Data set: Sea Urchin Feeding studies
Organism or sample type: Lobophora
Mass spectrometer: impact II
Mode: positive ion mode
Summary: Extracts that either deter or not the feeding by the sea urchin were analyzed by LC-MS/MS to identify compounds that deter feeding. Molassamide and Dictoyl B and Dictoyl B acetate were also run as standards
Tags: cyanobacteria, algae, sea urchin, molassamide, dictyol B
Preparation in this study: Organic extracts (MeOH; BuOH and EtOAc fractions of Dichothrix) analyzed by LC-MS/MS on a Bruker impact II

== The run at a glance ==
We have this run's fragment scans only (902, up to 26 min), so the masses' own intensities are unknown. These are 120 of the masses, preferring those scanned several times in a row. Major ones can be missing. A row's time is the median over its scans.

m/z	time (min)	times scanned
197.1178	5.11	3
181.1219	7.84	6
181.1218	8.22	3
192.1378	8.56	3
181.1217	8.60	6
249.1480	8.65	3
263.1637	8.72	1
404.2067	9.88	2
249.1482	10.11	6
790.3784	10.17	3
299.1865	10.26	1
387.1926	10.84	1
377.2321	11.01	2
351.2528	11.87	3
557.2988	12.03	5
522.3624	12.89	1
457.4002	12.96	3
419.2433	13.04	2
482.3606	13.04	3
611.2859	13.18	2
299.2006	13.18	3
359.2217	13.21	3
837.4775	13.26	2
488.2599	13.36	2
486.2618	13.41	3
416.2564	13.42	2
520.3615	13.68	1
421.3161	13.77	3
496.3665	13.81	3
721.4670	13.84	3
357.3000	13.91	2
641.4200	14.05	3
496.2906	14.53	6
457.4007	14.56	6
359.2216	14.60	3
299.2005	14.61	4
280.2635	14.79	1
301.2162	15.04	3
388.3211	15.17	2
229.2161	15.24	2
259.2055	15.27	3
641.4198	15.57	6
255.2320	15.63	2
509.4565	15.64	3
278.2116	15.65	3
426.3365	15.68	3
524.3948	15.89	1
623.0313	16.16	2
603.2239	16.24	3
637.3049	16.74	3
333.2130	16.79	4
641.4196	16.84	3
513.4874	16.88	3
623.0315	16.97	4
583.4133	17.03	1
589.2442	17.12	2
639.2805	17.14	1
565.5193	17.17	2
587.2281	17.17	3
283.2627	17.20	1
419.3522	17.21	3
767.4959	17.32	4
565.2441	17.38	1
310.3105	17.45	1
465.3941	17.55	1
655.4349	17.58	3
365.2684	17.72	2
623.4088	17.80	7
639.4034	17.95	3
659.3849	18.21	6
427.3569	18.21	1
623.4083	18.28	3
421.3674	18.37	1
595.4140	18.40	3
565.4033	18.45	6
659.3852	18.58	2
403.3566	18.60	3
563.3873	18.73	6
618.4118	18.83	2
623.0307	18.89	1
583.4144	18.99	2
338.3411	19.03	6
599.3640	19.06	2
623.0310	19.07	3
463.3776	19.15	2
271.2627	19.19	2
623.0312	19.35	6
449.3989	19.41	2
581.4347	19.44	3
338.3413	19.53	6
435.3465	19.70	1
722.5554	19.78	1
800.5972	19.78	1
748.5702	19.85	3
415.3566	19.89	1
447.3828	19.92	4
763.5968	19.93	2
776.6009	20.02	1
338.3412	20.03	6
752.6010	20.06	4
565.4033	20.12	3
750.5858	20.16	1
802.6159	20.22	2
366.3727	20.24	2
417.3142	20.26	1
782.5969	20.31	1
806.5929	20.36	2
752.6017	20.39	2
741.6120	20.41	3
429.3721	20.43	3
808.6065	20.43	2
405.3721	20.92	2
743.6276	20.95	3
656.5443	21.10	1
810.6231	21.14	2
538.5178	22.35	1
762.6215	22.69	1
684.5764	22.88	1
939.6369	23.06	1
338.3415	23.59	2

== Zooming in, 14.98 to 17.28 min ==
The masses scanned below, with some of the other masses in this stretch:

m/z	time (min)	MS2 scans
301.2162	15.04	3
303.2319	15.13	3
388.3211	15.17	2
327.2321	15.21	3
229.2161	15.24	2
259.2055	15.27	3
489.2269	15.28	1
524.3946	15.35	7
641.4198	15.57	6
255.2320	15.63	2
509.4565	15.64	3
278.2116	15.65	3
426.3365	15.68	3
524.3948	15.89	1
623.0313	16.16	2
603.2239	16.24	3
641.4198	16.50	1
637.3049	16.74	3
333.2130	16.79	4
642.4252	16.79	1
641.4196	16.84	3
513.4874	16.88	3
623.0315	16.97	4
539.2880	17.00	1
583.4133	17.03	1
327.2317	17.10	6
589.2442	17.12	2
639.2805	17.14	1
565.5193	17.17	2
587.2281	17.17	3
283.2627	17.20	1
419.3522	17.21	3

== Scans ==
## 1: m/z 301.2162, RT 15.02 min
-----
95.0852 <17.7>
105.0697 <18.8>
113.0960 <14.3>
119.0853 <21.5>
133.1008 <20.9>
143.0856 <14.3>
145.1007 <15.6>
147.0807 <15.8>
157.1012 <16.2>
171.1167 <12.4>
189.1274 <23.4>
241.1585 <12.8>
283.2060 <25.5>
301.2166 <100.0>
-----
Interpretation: Ion formula C20H29O2+; adduct and structure open. (p = 1.00).
Annotated peaks: m/z 95.0852 C7H11+ | m/z 105.0697 C8H9+ | m/z 113.0960 C7H13O+ | m/z 119.0853 C9H11+ | m/z 133.1008 C10H13+ | m/z 143.0856 C11H11+ | m/z 145.1007 C11H13+ | m/z 147.0807 C10H11O+ | m/z 157.1012 C12H13+ | m/z 171.1167 C13H15+ | m/z 189.1274 C13H17O+ | m/z 241.1585 C17H21O+ (C3H8O lost) | m/z 283.2060 C20H27O+ (H2O lost) | m/z 301.2166 C20H29O2+ (precursor)

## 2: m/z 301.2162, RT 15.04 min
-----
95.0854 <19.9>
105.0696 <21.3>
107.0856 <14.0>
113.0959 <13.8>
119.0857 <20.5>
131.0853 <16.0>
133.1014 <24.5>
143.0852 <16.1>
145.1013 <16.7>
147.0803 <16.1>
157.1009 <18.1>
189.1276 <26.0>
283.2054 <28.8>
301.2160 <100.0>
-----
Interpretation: Ion formula C20H29O2+; adduct and structure open. (p = 1.00).
Annotated peaks: m/z 95.0854 C7H11+ | m/z 105.0696 C8H9+ | m/z 107.0856 C8H11+ | m/z 113.0959 C7H13O+ | m/z 119.0857 C9H11+ | m/z 131.0853 C10H11+ | m/z 133.1014 C10H13+ | m/z 143.0852 C11H11+ | m/z 145.1013 C11H13+ | m/z 147.0803 C10H11O+ | m/z 157.1009 C12H13+ | m/z 189.1276 C13H17O+ | m/z 283.2054 C20H27O+ (H2O lost) | m/z 301.2160 C20H29O2+ (precursor)

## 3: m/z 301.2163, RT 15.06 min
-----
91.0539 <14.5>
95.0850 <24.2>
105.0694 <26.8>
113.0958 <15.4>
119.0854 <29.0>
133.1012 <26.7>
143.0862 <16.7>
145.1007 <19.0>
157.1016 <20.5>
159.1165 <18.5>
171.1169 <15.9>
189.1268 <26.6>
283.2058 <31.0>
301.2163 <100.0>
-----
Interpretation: Ion formula C20H29O2+; adduct and structure open. (p = 1.00).
Annotated peaks: m/z 91.0539 C7H7+ | m/z 95.0850 C7H11+ | m/z 105.0694 C8H9+ | m/z 113.0958 C7H13O+ | m/z 119.0854 C9H11+ | m/z 133.1012 C10H13+ | m/z 143.0862 C11H11+ | m/z 145.1007 C11H13+ | m/z 157.1016 C12H13+ | m/z 159.1165 C12H15+ | m/z 171.1169 C13H15+ | m/z 189.1268 C13H17O+ | m/z 283.2058 C20H27O+ (H2O lost) | m/z 301.2163 C20H29O2+ (precursor)

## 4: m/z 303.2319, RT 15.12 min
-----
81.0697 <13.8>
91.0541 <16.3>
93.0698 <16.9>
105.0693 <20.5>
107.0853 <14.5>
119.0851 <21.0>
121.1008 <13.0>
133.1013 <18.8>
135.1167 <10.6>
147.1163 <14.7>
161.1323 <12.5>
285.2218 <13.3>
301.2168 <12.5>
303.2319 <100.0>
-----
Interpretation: Ion formula C20H31O2+; adduct and structure open. (p = 1.00).
Annotated peaks: m/z 81.0697 C6H9+ | m/z 91.0541 C7H7+ | m/z 93.0698 C7H9+ | m/z 105.0693 C8H9+ | m/z 107.0853 C8H11+ | m/z 119.0851 C9H11+ | m/z 121.1008 C9H13+ | m/z 133.1013 C10H13+ | m/z 135.1167 C10H15+ | m/z 147.1163 C11H15+ | m/z 161.1323 C12H17+ | m/z 285.2218 C20H29O+ (H2O lost) | m/z 303.2319 C20H31O2+ (precursor)

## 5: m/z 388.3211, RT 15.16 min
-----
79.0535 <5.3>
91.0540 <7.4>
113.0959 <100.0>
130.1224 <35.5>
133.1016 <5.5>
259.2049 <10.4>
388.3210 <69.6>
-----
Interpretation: Ion formula C25H42NO2+; adduct and structure open. (p = 0.97).
Annotated peaks: m/z 79.0535 C6H7+ | m/z 91.0540 C7H7+ | m/z 113.0959 C7H13O+ | m/z 130.1224 C7H16NO+ | m/z 133.1016 C10H13+ | m/z 259.2049 C18H27O+ | m/z 388.3210 C25H42NO2+ (precursor)

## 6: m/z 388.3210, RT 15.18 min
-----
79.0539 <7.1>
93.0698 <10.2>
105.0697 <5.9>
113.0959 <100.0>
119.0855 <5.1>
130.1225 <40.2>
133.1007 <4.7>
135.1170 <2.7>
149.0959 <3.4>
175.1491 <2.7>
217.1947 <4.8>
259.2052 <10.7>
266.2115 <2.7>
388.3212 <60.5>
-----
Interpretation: Ion formula C25H42NO2+; adduct and structure open. (p = 0.97).
Annotated peaks: m/z 79.0539 C6H7+ | m/z 93.0698 C7H9+ | m/z 105.0697 C8H9+ | m/z 113.0959 C7H13O+ | m/z 119.0855 C9H11+ | m/z 130.1225 C7H16NO+ | m/z 133.1007 C10H13+ | m/z 217.1947 C16H25+ | m/z 259.2052 C18H27O+ | m/z 388.3212 C25H42NO2+ (precursor)

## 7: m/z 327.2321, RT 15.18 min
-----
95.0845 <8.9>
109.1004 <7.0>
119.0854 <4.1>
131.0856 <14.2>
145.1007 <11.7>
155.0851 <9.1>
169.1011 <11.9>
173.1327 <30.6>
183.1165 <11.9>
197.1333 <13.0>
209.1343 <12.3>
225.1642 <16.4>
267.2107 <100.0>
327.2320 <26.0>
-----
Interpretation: Ion formula C22H31O2+; adduct and structure open. (p = 1.00).
Annotated peaks: m/z 95.0845 C7H11+ | m/z 109.1004 C8H13+ | m/z 119.0854 C9H11+ | m/z 131.0856 C10H11+ | m/z 145.1007 C11H13+ | m/z 155.0851 C12H11+ | m/z 169.1011 C13H13+ | m/z 173.1327 C13H17+ | m/z 183.1165 C14H15+ | m/z 225.1642 C17H21+ | m/z 267.2107 C20H27+ (C2H4O2 lost) | m/z 327.2320 C22H31O2+ (precursor)

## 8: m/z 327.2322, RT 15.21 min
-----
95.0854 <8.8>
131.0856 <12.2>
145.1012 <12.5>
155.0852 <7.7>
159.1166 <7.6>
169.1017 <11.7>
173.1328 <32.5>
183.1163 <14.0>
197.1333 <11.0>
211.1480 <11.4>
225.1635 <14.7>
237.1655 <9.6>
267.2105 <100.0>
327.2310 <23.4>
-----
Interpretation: Ion formula C22H31O2+; adduct and structure open. (p = 1.00).
Annotated peaks: m/z 95.0854 C7H11+ | m/z 131.0856 C10H11+ | m/z 145.1012 C11H13+ | m/z 155.0852 C12H11+ | m/z 159.1166 C12H15+ | m/z 169.1017 C13H13+ | m/z 173.1328 C13H17+ | m/z 183.1163 C14H15+ | m/z 211.1480 C16H19+ | m/z 225.1635 C17H21+ | m/z 267.2105 C20H27+ (C2H4O2 lost) | m/z 327.2310 C22H31O2+ (precursor)

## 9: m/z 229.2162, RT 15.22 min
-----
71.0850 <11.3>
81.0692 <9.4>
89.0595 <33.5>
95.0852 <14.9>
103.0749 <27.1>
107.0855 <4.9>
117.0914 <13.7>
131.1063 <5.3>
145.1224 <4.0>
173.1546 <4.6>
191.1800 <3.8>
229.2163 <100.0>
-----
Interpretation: Likely formula C14H28O2 ([M+H]+, ion C14H29O2+). (p = 0.95). Class: Fatty Acyls.
Annotated peaks: m/z 71.0850 C5H11+ | m/z 81.0692 C6H9+ | m/z 95.0852 C7H11+ | m/z 103.0749 C5H11O2+ | m/z 107.0855 C8H11+ | m/z 117.0914 C6H13O2+ | m/z 131.1063 C7H15O2+ (C7H14 lost) | m/z 145.1224 C8H17O2+ (C6H12 lost) | m/z 229.2163 C14H29O2+ (precursor)
Structure candidates for C14H28O2 [M+H]+, most likely first: Ethyl dodecanoate, CCCCCCCCCCCC(=O)OCC: 8% | Myristic acid, CCCCCCCCCCCCCC(=O)O: 7% | something else: 85%

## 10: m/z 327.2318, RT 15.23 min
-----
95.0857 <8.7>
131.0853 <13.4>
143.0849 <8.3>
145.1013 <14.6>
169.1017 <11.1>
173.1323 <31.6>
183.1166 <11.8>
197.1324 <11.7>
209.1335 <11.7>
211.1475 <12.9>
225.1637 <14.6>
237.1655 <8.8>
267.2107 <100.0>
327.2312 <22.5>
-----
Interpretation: Ion formula C22H31O2+; adduct and structure open. (p = 1.00).
Annotated peaks: m/z 95.0857 C7H11+ | m/z 131.0853 C10H11+ | m/z 143.0849 C11H11+ | m/z 145.1013 C11H13+ | m/z 169.1017 C13H13+ | m/z 173.1323 C13H17+ | m/z 183.1166 C14H15+ | m/z 197.1324 C15H17+ | m/z 211.1475 C16H19+ | m/z 225.1637 C17H21+ | m/z 267.2107 C20H27+ (C2H4O2 lost) | m/z 327.2312 C22H31O2+ (precursor)

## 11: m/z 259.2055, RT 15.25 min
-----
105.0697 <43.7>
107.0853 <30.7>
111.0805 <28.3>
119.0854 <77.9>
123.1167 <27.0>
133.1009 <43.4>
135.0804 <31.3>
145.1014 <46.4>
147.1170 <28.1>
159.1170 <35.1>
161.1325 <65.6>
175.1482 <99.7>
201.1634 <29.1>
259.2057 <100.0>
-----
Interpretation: Ion formula C18H27O+; adduct and structure open. (p = 1.00). Class: Prenol lipids.
Annotated peaks: m/z 105.0697 C8H9+ | m/z 107.0853 C8H11+ | m/z 111.0805 C7H11O+ | m/z 119.0854 C9H11+ | m/z 123.1167 C9H15+ | m/z 133.1009 C10H13+ | m/z 135.0804 C9H11O+ | m/z 145.1014 C11H13+ | m/z 147.1170 C11H15+ | m/z 159.1170 C12H15+ | m/z 161.1325 C12H17+ (C6H10O lost) | m/z 175.1482 C13H19+ (C5H8O lost) | m/z 201.1634 C15H21+ (C3H6O lost) | m/z 259.2057 C18H27O+ (precursor)

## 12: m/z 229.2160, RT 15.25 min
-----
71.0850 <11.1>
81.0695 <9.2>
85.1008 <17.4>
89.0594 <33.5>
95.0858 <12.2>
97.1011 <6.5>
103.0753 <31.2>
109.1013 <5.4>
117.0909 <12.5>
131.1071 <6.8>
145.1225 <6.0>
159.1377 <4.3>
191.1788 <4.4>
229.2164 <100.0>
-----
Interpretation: Likely formula C14H28O2 ([M+H]+, ion C14H29O2+). (p = 0.98). Class: Fatty Acyls.
Annotated peaks: m/z 71.0850 C5H11+ | m/z 81.0695 C6H9+ | m/z 85.1008 C6H13+ | m/z 95.0858 C7H11+ | m/z 97.1011 C7H13+ | m/z 103.0753 C5H11O2+ | m/z 109.1013 C8H13+ | m/z 117.0909 C6H13O2+ | m/z 131.1071 C7H15O2+ (C7H14 lost) | m/z 145.1225 C8H17O2+ (C6H12 lost) | m/z 159.1377 C9H19O2+ (C5H10 lost) | m/z 229.2164 C14H29O2+ (precursor)
Structure candidates for C14H28O2 [M+H]+, most likely first: Ethyl dodecanoate, CCCCCCCCCCCC(=O)OCC: 8% | Myristic acid, CCCCCCCCCCCCCC(=O)O: 7% | something else: 85%

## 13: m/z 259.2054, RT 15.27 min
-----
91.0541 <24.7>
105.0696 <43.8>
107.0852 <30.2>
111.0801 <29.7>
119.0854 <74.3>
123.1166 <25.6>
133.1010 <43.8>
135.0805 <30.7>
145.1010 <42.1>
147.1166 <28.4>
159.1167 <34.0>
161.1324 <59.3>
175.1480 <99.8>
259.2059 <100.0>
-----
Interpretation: Ion formula C18H27O+; adduct and structure open. (p = 1.00). Class: Prenol lipids.
Annotated peaks: m/z 91.0541 C7H7+ | m/z 105.0696 C8H9+ | m/z 107.0852 C8H11+ | m/z 111.0801 C7H11O+ | m/z 119.0854 C9H11+ | m/z 123.1166 C9H15+ | m/z 133.1010 C10H13+ | m/z 135.0805 C9H11O+ | m/z 145.1010 C11H13+ | m/z 147.1166 C11H15+ | m/z 159.1167 C12H15+ | m/z 161.1324 C12H17+ (C6H10O lost) | m/z 175.1480 C13H19+ (C5H8O lost) | m/z 259.2059 C18H27O+ (precursor)

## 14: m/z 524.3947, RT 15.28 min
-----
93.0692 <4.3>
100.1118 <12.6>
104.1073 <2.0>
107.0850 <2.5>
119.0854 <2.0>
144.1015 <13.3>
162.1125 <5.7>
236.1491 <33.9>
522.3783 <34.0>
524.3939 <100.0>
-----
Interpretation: Level 3: LDGTS 20:3 | C30H53NO6 | [M+H]+.
Annotated peaks: m/z 93.0692 C7H9+ | m/z 100.1118 C6H14N+ | m/z 107.0850 C8H11+ | m/z 119.0854 C9H11+ | m/z 144.1015 C7H14NO2+ | m/z 162.1125 C7H16NO3+ | m/z 236.1491 C10H22NO5+ | m/z 524.3939 C30H54NO6+ (precursor)

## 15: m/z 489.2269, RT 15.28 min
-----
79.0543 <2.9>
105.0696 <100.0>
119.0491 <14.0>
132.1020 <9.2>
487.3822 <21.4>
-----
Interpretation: By mass alone: 132.1020 C6H14NO2+, 105.0696 C8H9+.

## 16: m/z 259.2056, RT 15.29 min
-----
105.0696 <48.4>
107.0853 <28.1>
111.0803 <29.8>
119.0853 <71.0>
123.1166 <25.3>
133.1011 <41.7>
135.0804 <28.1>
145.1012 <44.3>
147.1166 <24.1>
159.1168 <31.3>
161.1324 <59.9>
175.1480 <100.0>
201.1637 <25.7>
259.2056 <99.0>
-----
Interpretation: Ion formula C18H27O+; adduct and structure open. (p = 1.00). Class: Prenol lipids.
Annotated peaks: m/z 105.0696 C8H9+ | m/z 107.0853 C8H11+ | m/z 111.0803 C7H11O+ | m/z 119.0853 C9H11+ | m/z 123.1166 C9H15+ | m/z 133.1011 C10H13+ | m/z 135.0804 C9H11O+ | m/z 145.1012 C11H13+ | m/z 147.1166 C11H15+ | m/z 159.1168 C12H15+ | m/z 161.1324 C12H17+ (C6H10O lost) | m/z 175.1480 C13H19+ (C5H8O lost) | m/z 201.1637 C15H21+ (C3H6O lost) | m/z 259.2056 C18H27O+ (precursor)

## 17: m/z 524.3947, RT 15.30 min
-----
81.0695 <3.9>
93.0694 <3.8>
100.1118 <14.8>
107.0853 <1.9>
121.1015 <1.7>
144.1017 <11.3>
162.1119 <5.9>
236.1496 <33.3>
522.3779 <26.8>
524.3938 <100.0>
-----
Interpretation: [M+H]+ of LDGTS 20:3, C30H53NO6 (rule-based lipid annotation).
Annotated peaks: m/z 81.0695 C6H9+ | m/z 93.0694 C7H9+ | m/z 100.1118 C6H14N+ | m/z 107.0853 C8H11+ | m/z 121.1015 C9H13+ | m/z 144.1017 C7H14NO2+ | m/z 162.1119 C7H16NO3+ | m/z 236.1496 C10H22NO5+ | m/z 524.3938 C30H54NO6+ (precursor)

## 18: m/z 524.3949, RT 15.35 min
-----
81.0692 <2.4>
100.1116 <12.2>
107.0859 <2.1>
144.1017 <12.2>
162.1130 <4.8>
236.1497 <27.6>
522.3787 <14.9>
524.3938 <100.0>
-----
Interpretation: Level 3: LDGTS 20:3 | C30H53NO6 | [M+H]+. The chain is known only by its carbons and double bonds.
Annotated peaks: m/z 81.0692 C6H9+ | m/z 100.1116 C6H14N+ | m/z 107.0859 C8H11+ | m/z 144.1017 C7H14NO2+ | m/z 162.1130 C7H16NO3+ | m/z 236.1497 C10H22NO5+ | m/z 524.3938 C30H54NO6+ (precursor)

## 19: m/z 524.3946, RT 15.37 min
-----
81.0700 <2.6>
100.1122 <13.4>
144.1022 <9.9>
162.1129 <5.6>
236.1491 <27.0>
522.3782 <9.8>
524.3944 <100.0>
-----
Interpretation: Level 3: LDGTS 20:3 | C30H53NO6 | [M+H]+.
Annotated peaks: m/z 81.0700 C6H9+ | m/z 100.1122 C6H14N+ | m/z 144.1022 C7H14NO2+ | m/z 162.1129 C7H16NO3+ | m/z 236.1491 C10H22NO5+ | m/z 524.3944 C30H54NO6+ (precursor)

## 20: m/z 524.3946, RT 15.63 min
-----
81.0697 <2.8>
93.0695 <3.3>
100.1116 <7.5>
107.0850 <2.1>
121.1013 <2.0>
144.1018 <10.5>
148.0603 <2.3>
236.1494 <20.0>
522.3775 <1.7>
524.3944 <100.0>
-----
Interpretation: LDGTS 20:3, C30H53NO6, [M+H]+; lyso-DGTS or lyso-DGTA betaine lipid by its class-specific fragments.
Annotated peaks: m/z 81.0697 C6H9+ | m/z 93.0695 C7H9+ | m/z 100.1116 C6H14N+ | m/z 107.0850 C8H11+ | m/z 121.1013 C9H13+ | m/z 144.1018 C7H14NO2+ | m/z 148.0603 C5H10NO4+ | m/z 236.1494 C10H22NO5+ | m/z 524.3944 C30H54NO6+ (precursor)

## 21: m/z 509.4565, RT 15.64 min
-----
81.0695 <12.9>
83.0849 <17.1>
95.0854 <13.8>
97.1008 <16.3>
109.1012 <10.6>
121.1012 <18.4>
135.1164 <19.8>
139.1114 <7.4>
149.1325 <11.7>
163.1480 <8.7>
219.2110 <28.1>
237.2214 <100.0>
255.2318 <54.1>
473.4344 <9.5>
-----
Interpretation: Ion formula C32H61O4+; adduct and structure open. (p = 0.99).
Annotated peaks: m/z 81.0695 C6H9+ | m/z 83.0849 C6H11+ | m/z 95.0854 C7H11+ | m/z 97.1008 C7H13+ | m/z 109.1012 C8H13+ | m/z 121.1012 C9H13+ | m/z 135.1164 C10H15+ | m/z 139.1114 C9H15O+ | m/z 149.1325 C11H17+ | m/z 163.1480 C12H19+ | m/z 219.2110 C16H27+ | m/z 237.2214 C16H29O+ | m/z 255.2318 C16H31O2+ | m/z 473.4344 C32H57O2+ (2 H2O lost)

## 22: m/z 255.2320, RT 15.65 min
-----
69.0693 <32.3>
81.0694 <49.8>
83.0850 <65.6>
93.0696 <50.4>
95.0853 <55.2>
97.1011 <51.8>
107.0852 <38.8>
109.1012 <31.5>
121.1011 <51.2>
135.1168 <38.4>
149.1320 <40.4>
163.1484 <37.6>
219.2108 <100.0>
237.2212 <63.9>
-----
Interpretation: Ion formula C16H31O2+; adduct and structure open. (p = 1.00).
Annotated peaks: m/z 69.0693 C5H9+ | m/z 81.0694 C6H9+ | m/z 83.0850 C6H11+ | m/z 93.0696 C7H9+ | m/z 95.0853 C7H11+ | m/z 97.1011 C7H13+ | m/z 107.0852 C8H11+ | m/z 109.1012 C8H13+ | m/z 121.1011 C9H13+ | m/z 135.1168 C10H15+ | m/z 219.2108 C16H27+ (2 H2O lost) | m/z 237.2212 C16H29O+ (H2O lost)

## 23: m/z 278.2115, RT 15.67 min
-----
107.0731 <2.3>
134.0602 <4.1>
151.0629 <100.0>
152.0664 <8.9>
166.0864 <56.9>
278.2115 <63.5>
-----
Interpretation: Likely 2-Ethylhexyl 4-(dimethylamino)benzoate, CCCCC(CC)COC(=O)c1ccc(N(C)C)cc1 (C17H27NO2, [M+H]+). (p = 0.82). Class: Benzene and substituted derivatives.
Annotated peaks: m/z 134.0602 C8H8NO+ | m/z 151.0629 C8H9NO2+• | m/z 166.0864 C9H12NO2+ | m/z 278.2115 C17H28NO2+ (precursor)
Structure candidates for C17H27NO2 [M+H]+, most likely first: 2-Ethylhexyl 4-(dimethylamino)benzoate, CCCCC(CC)COC(=O)c1ccc(N(C)C)cc1: 82% | octyl 4-(dimethylamino)benzoate, CCCCCCCCOC(=O)c1ccc(N(C)C)cc1: 4% | octan-2-yl 4-(dimethylamino)benzoate, CCCCCCC(C)OC(=O)c1ccc(N(C)C)cc1: 3% | something else: 11%

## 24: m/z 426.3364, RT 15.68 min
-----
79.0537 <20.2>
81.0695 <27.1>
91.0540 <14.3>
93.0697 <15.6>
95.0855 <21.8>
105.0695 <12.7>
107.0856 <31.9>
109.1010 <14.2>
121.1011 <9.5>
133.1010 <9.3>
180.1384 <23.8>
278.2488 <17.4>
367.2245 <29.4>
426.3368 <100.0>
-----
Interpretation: Ion formula probably C28H44NO2+. (p = 0.59).
Annotated peaks: m/z 79.0537 C6H7+ | m/z 81.0695 C6H9+ | m/z 91.0540 C7H7+ | m/z 93.0697 C7H9+ | m/z 95.0855 C7H11+ | m/z 105.0695 C8H9+ | m/z 107.0856 C8H11+ | m/z 109.1010 C8H13+ | m/z 121.1011 C9H13+ | m/z 133.1010 C10H13+ | m/z 180.1384 C11H18NO+ | m/z 426.3368 C28H44NO2+ (precursor)

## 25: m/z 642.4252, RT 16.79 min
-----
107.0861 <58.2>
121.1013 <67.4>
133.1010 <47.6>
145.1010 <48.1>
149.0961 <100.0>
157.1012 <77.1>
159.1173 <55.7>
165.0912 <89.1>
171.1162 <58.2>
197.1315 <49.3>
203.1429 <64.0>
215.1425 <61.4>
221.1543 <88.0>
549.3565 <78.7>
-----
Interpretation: Ion formula probably C42H57O5+. The selected precursor is its M+1 isotope peak. (p = 0.82)

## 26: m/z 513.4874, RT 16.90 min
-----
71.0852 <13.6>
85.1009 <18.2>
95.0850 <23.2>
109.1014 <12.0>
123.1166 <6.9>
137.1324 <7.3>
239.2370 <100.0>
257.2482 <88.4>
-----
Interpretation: Ion formula C32H65O4+; adduct and structure open. (p = 1.00). Class: Fatty Acyls.
Annotated peaks: m/z 71.0852 C5H11+ | m/z 85.1009 C6H13+ | m/z 95.0850 C7H11+ | m/z 109.1014 C8H13+ | m/z 123.1166 C9H15+ | m/z 137.1324 C10H17+ | m/z 239.2370 C16H31O+ | m/z 257.2482 C16H33O2+

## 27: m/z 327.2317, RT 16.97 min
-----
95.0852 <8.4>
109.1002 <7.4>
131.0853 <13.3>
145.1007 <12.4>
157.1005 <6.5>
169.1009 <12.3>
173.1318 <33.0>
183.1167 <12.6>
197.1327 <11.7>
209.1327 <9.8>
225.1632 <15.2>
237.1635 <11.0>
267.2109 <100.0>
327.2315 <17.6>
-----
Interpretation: Ion formula C22H31O2+; adduct and structure open. (p = 1.00).
Annotated peaks: m/z 95.0852 C7H11+ | m/z 109.1002 C8H13+ | m/z 131.0853 C10H11+ | m/z 145.1007 C11H13+ | m/z 157.1005 C12H13+ | m/z 169.1009 C13H13+ | m/z 173.1318 C13H17+ | m/z 183.1167 C14H15+ | m/z 197.1327 C15H17+ | m/z 209.1327 C16H17+ | m/z 225.1632 C17H21+ | m/z 237.1635 C18H21+ (C4H10O2 lost) | m/z 267.2109 C20H27+ (C2H4O2 lost) | m/z 327.2315 C22H31O2+ (precursor)

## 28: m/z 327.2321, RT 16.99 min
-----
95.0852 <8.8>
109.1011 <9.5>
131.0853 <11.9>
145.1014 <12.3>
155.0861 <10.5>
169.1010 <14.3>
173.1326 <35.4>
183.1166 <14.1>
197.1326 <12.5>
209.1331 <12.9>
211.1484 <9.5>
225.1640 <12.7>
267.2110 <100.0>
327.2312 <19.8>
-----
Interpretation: Ion formula C22H31O2+; adduct and structure open. (p = 1.00).
Annotated peaks: m/z 95.0852 C7H11+ | m/z 109.1011 C8H13+ | m/z 131.0853 C10H11+ | m/z 145.1014 C11H13+ | m/z 155.0861 C12H11+ | m/z 169.1010 C13H13+ | m/z 173.1326 C13H17+ | m/z 183.1166 C14H15+ | m/z 197.1326 C15H17+ | m/z 209.1331 C16H17+ | m/z 211.1484 C16H19+ | m/z 225.1640 C17H21+ | m/z 267.2110 C20H27+ (C2H4O2 lost) | m/z 327.2312 C22H31O2+ (precursor)

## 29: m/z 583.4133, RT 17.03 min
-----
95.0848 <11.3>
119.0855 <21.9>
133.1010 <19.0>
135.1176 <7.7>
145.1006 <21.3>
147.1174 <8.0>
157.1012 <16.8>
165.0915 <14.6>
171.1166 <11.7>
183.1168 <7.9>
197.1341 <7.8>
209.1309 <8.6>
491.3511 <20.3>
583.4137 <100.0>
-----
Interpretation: Ion formula probably C40H55O3+. (p = 0.75). Class: Prenol lipids.
Annotated peaks: m/z 95.0848 C7H11+ | m/z 119.0855 C9H11+ | m/z 133.1010 C10H13+ | m/z 135.1176 C10H15+ | m/z 145.1006 C11H13+ | m/z 147.1174 C11H15+ | m/z 157.1012 C12H13+ | m/z 165.0915 C10H13O2+ | m/z 171.1166 C13H15+ | m/z 183.1168 C14H15+ | m/z 491.3511 C33H47O3+ (C7H8 lost) | m/z 583.4137 C40H55O3+ (precursor)
Structure candidates for C40H54O3 [M+H]+, most likely first: fritschiellaxanthin, CC(C=CC=C(C)C=CC1=C(C)C(=O)C(O)CC1(C)C)=CC=CC=C(C)C=CC=C(C)C=CC1C(C)=CC(O)CC1(C)C: 19% | CC(C#CC1=C(C)CCCC1(C)C)=CC=CC(C)=CC=CC=C(C)C=CC=C(C)C=CC12OC1(C)CC(O)(O)CC2(C)C: 15% | C=C1CC(O)CC(C)(C)C1(O)CC(=O)C(C)=CC=CC(C)=CC=CC=C(C)C=CC=C(C)C=CC1C(C)=C=CCC1(C)C: 4% | something else: 62%

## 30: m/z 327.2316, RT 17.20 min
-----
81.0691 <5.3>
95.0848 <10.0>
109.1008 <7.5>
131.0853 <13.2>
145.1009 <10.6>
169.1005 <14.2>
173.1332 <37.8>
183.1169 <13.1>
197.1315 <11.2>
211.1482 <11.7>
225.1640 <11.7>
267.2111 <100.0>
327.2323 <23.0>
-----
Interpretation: Ion formula C22H31O2+; adduct and structure open. (p = 1.00).
Annotated peaks: m/z 81.0691 C6H9+ | m/z 95.0848 C7H11+ | m/z 109.1008 C8H13+ | m/z 131.0853 C10H11+ | m/z 145.1009 C11H13+ | m/z 169.1005 C13H13+ | m/z 173.1332 C13H17+ | m/z 183.1169 C14H15+ | m/z 197.1315 C15H17+ | m/z 211.1482 C16H19+ | m/z 225.1640 C17H21+ | m/z 267.2111 C20H27+ (C2H4O2 lost) | m/z 327.2323 C22H31O2+ (precursor)

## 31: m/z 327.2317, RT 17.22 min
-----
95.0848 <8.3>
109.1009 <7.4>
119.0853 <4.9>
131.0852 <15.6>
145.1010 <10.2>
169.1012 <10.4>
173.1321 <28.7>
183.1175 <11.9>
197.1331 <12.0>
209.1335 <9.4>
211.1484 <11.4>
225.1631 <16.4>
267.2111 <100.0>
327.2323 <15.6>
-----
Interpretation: Ion formula C22H31O2+; adduct and structure open. (p = 1.00).
Annotated peaks: m/z 95.0848 C7H11+ | m/z 109.1009 C8H13+ | m/z 119.0853 C9H11+ | m/z 131.0852 C10H11+ | m/z 145.1010 C11H13+ | m/z 169.1012 C13H13+ | m/z 173.1321 C13H17+ | m/z 183.1175 C14H15+ | m/z 197.1331 C15H17+ | m/z 211.1484 C16H19+ | m/z 225.1631 C17H21+ | m/z 267.2111 C20H27+ (C2H4O2 lost) | m/z 327.2323 C22H31O2+ (precursor)

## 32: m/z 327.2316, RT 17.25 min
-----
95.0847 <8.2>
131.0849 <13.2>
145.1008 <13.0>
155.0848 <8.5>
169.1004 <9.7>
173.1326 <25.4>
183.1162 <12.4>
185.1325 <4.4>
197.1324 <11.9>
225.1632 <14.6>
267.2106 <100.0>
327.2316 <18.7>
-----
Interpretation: Ion formula C22H31O2+; adduct and structure open. (p = 1.00).
Annotated peaks: m/z 95.0847 C7H11+ | m/z 131.0849 C10H11+ | m/z 145.1008 C11H13+ | m/z 155.0848 C12H11+ | m/z 169.1004 C13H13+ | m/z 173.1326 C13H17+ | m/z 183.1162 C14H15+ | m/z 185.1325 C14H17+ | m/z 197.1324 C15H17+ | m/z 225.1632 C17H21+ | m/z 267.2106 C20H27+ (C2H4O2 lost) | m/z 327.2316 C22H31O2+ (precursor)

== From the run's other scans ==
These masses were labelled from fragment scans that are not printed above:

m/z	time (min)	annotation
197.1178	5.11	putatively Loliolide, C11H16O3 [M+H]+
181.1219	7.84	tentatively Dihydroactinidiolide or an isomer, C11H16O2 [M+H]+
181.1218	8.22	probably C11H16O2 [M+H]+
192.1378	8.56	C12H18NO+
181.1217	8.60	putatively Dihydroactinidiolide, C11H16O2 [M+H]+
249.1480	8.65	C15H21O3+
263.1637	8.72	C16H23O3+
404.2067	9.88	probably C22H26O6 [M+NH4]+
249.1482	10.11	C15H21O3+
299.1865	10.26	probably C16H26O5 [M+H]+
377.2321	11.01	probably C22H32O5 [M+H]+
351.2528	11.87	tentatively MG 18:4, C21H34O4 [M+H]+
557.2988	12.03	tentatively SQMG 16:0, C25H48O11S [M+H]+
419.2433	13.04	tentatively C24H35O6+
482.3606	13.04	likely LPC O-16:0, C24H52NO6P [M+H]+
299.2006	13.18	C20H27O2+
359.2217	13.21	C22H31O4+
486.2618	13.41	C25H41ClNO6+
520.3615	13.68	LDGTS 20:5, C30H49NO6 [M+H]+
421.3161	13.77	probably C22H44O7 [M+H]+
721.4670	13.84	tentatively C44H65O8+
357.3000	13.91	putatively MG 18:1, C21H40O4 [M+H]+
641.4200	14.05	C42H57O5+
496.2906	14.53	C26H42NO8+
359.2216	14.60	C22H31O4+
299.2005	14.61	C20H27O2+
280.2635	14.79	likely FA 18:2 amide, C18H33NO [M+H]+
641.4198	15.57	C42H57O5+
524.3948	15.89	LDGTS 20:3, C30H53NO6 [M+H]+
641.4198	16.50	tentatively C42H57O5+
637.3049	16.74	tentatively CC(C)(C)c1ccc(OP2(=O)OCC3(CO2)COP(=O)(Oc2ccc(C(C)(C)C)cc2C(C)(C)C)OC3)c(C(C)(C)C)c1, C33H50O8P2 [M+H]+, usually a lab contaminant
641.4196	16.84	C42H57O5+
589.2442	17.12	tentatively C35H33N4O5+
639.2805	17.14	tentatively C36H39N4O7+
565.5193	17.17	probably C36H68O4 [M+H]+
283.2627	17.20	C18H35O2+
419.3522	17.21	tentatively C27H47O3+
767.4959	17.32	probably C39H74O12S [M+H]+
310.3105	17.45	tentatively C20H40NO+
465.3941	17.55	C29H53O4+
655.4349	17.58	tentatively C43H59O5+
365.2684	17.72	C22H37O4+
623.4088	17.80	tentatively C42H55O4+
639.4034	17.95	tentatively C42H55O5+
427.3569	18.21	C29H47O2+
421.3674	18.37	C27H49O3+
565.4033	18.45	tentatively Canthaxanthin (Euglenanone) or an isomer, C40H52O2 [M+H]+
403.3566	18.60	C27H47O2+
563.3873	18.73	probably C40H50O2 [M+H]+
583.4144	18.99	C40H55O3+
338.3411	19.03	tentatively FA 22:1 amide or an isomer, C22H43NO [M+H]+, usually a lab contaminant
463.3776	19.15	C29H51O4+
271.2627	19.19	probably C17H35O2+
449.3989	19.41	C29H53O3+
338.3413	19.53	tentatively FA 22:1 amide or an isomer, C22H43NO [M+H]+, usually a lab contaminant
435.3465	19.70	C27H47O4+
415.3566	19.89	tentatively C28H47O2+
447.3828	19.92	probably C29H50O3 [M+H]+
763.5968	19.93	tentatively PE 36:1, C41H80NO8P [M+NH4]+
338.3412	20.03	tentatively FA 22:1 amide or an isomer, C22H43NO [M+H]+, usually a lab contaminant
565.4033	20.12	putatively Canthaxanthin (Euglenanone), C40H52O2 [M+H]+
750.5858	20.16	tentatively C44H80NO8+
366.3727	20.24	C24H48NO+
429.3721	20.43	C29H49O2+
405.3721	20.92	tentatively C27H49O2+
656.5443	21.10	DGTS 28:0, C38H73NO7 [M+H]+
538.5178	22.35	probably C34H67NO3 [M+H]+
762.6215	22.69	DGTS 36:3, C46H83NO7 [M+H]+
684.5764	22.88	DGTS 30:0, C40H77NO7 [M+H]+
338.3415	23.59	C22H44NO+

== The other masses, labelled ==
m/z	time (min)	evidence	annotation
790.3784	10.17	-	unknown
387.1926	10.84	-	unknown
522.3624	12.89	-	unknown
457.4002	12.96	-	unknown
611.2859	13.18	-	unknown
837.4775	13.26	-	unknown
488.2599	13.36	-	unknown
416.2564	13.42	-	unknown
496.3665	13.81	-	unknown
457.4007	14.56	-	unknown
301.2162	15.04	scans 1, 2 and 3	C20H29O2+
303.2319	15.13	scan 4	C20H31O2+
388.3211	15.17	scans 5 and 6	C25H42NO2+
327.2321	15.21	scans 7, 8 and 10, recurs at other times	C22H31O2+ (perhaps background, or a peak's tail)
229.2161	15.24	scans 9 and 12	probably C14H28O2 [M+H]+
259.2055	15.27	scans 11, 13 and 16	C18H27O+
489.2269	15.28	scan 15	unknown
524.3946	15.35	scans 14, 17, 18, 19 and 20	LDGTS 20:3, C30H53NO6 [M+H]+
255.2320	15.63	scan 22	C16H31O2+
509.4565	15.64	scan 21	C32H61O4+
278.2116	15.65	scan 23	likely 2-Ethylhexyl 4-(dimethylamino)benzoate, C17H27NO2 [M+H]+
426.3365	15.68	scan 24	tentatively C28H44NO2+
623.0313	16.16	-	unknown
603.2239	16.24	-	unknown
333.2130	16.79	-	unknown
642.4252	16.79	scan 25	perhaps an isotope peak of C42H57O5+
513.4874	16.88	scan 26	C32H65O4+
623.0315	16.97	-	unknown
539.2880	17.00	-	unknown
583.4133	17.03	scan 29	tentatively C40H55O3+
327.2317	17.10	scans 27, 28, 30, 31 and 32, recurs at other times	C22H31O2+ (perhaps background, or a peak's tail)
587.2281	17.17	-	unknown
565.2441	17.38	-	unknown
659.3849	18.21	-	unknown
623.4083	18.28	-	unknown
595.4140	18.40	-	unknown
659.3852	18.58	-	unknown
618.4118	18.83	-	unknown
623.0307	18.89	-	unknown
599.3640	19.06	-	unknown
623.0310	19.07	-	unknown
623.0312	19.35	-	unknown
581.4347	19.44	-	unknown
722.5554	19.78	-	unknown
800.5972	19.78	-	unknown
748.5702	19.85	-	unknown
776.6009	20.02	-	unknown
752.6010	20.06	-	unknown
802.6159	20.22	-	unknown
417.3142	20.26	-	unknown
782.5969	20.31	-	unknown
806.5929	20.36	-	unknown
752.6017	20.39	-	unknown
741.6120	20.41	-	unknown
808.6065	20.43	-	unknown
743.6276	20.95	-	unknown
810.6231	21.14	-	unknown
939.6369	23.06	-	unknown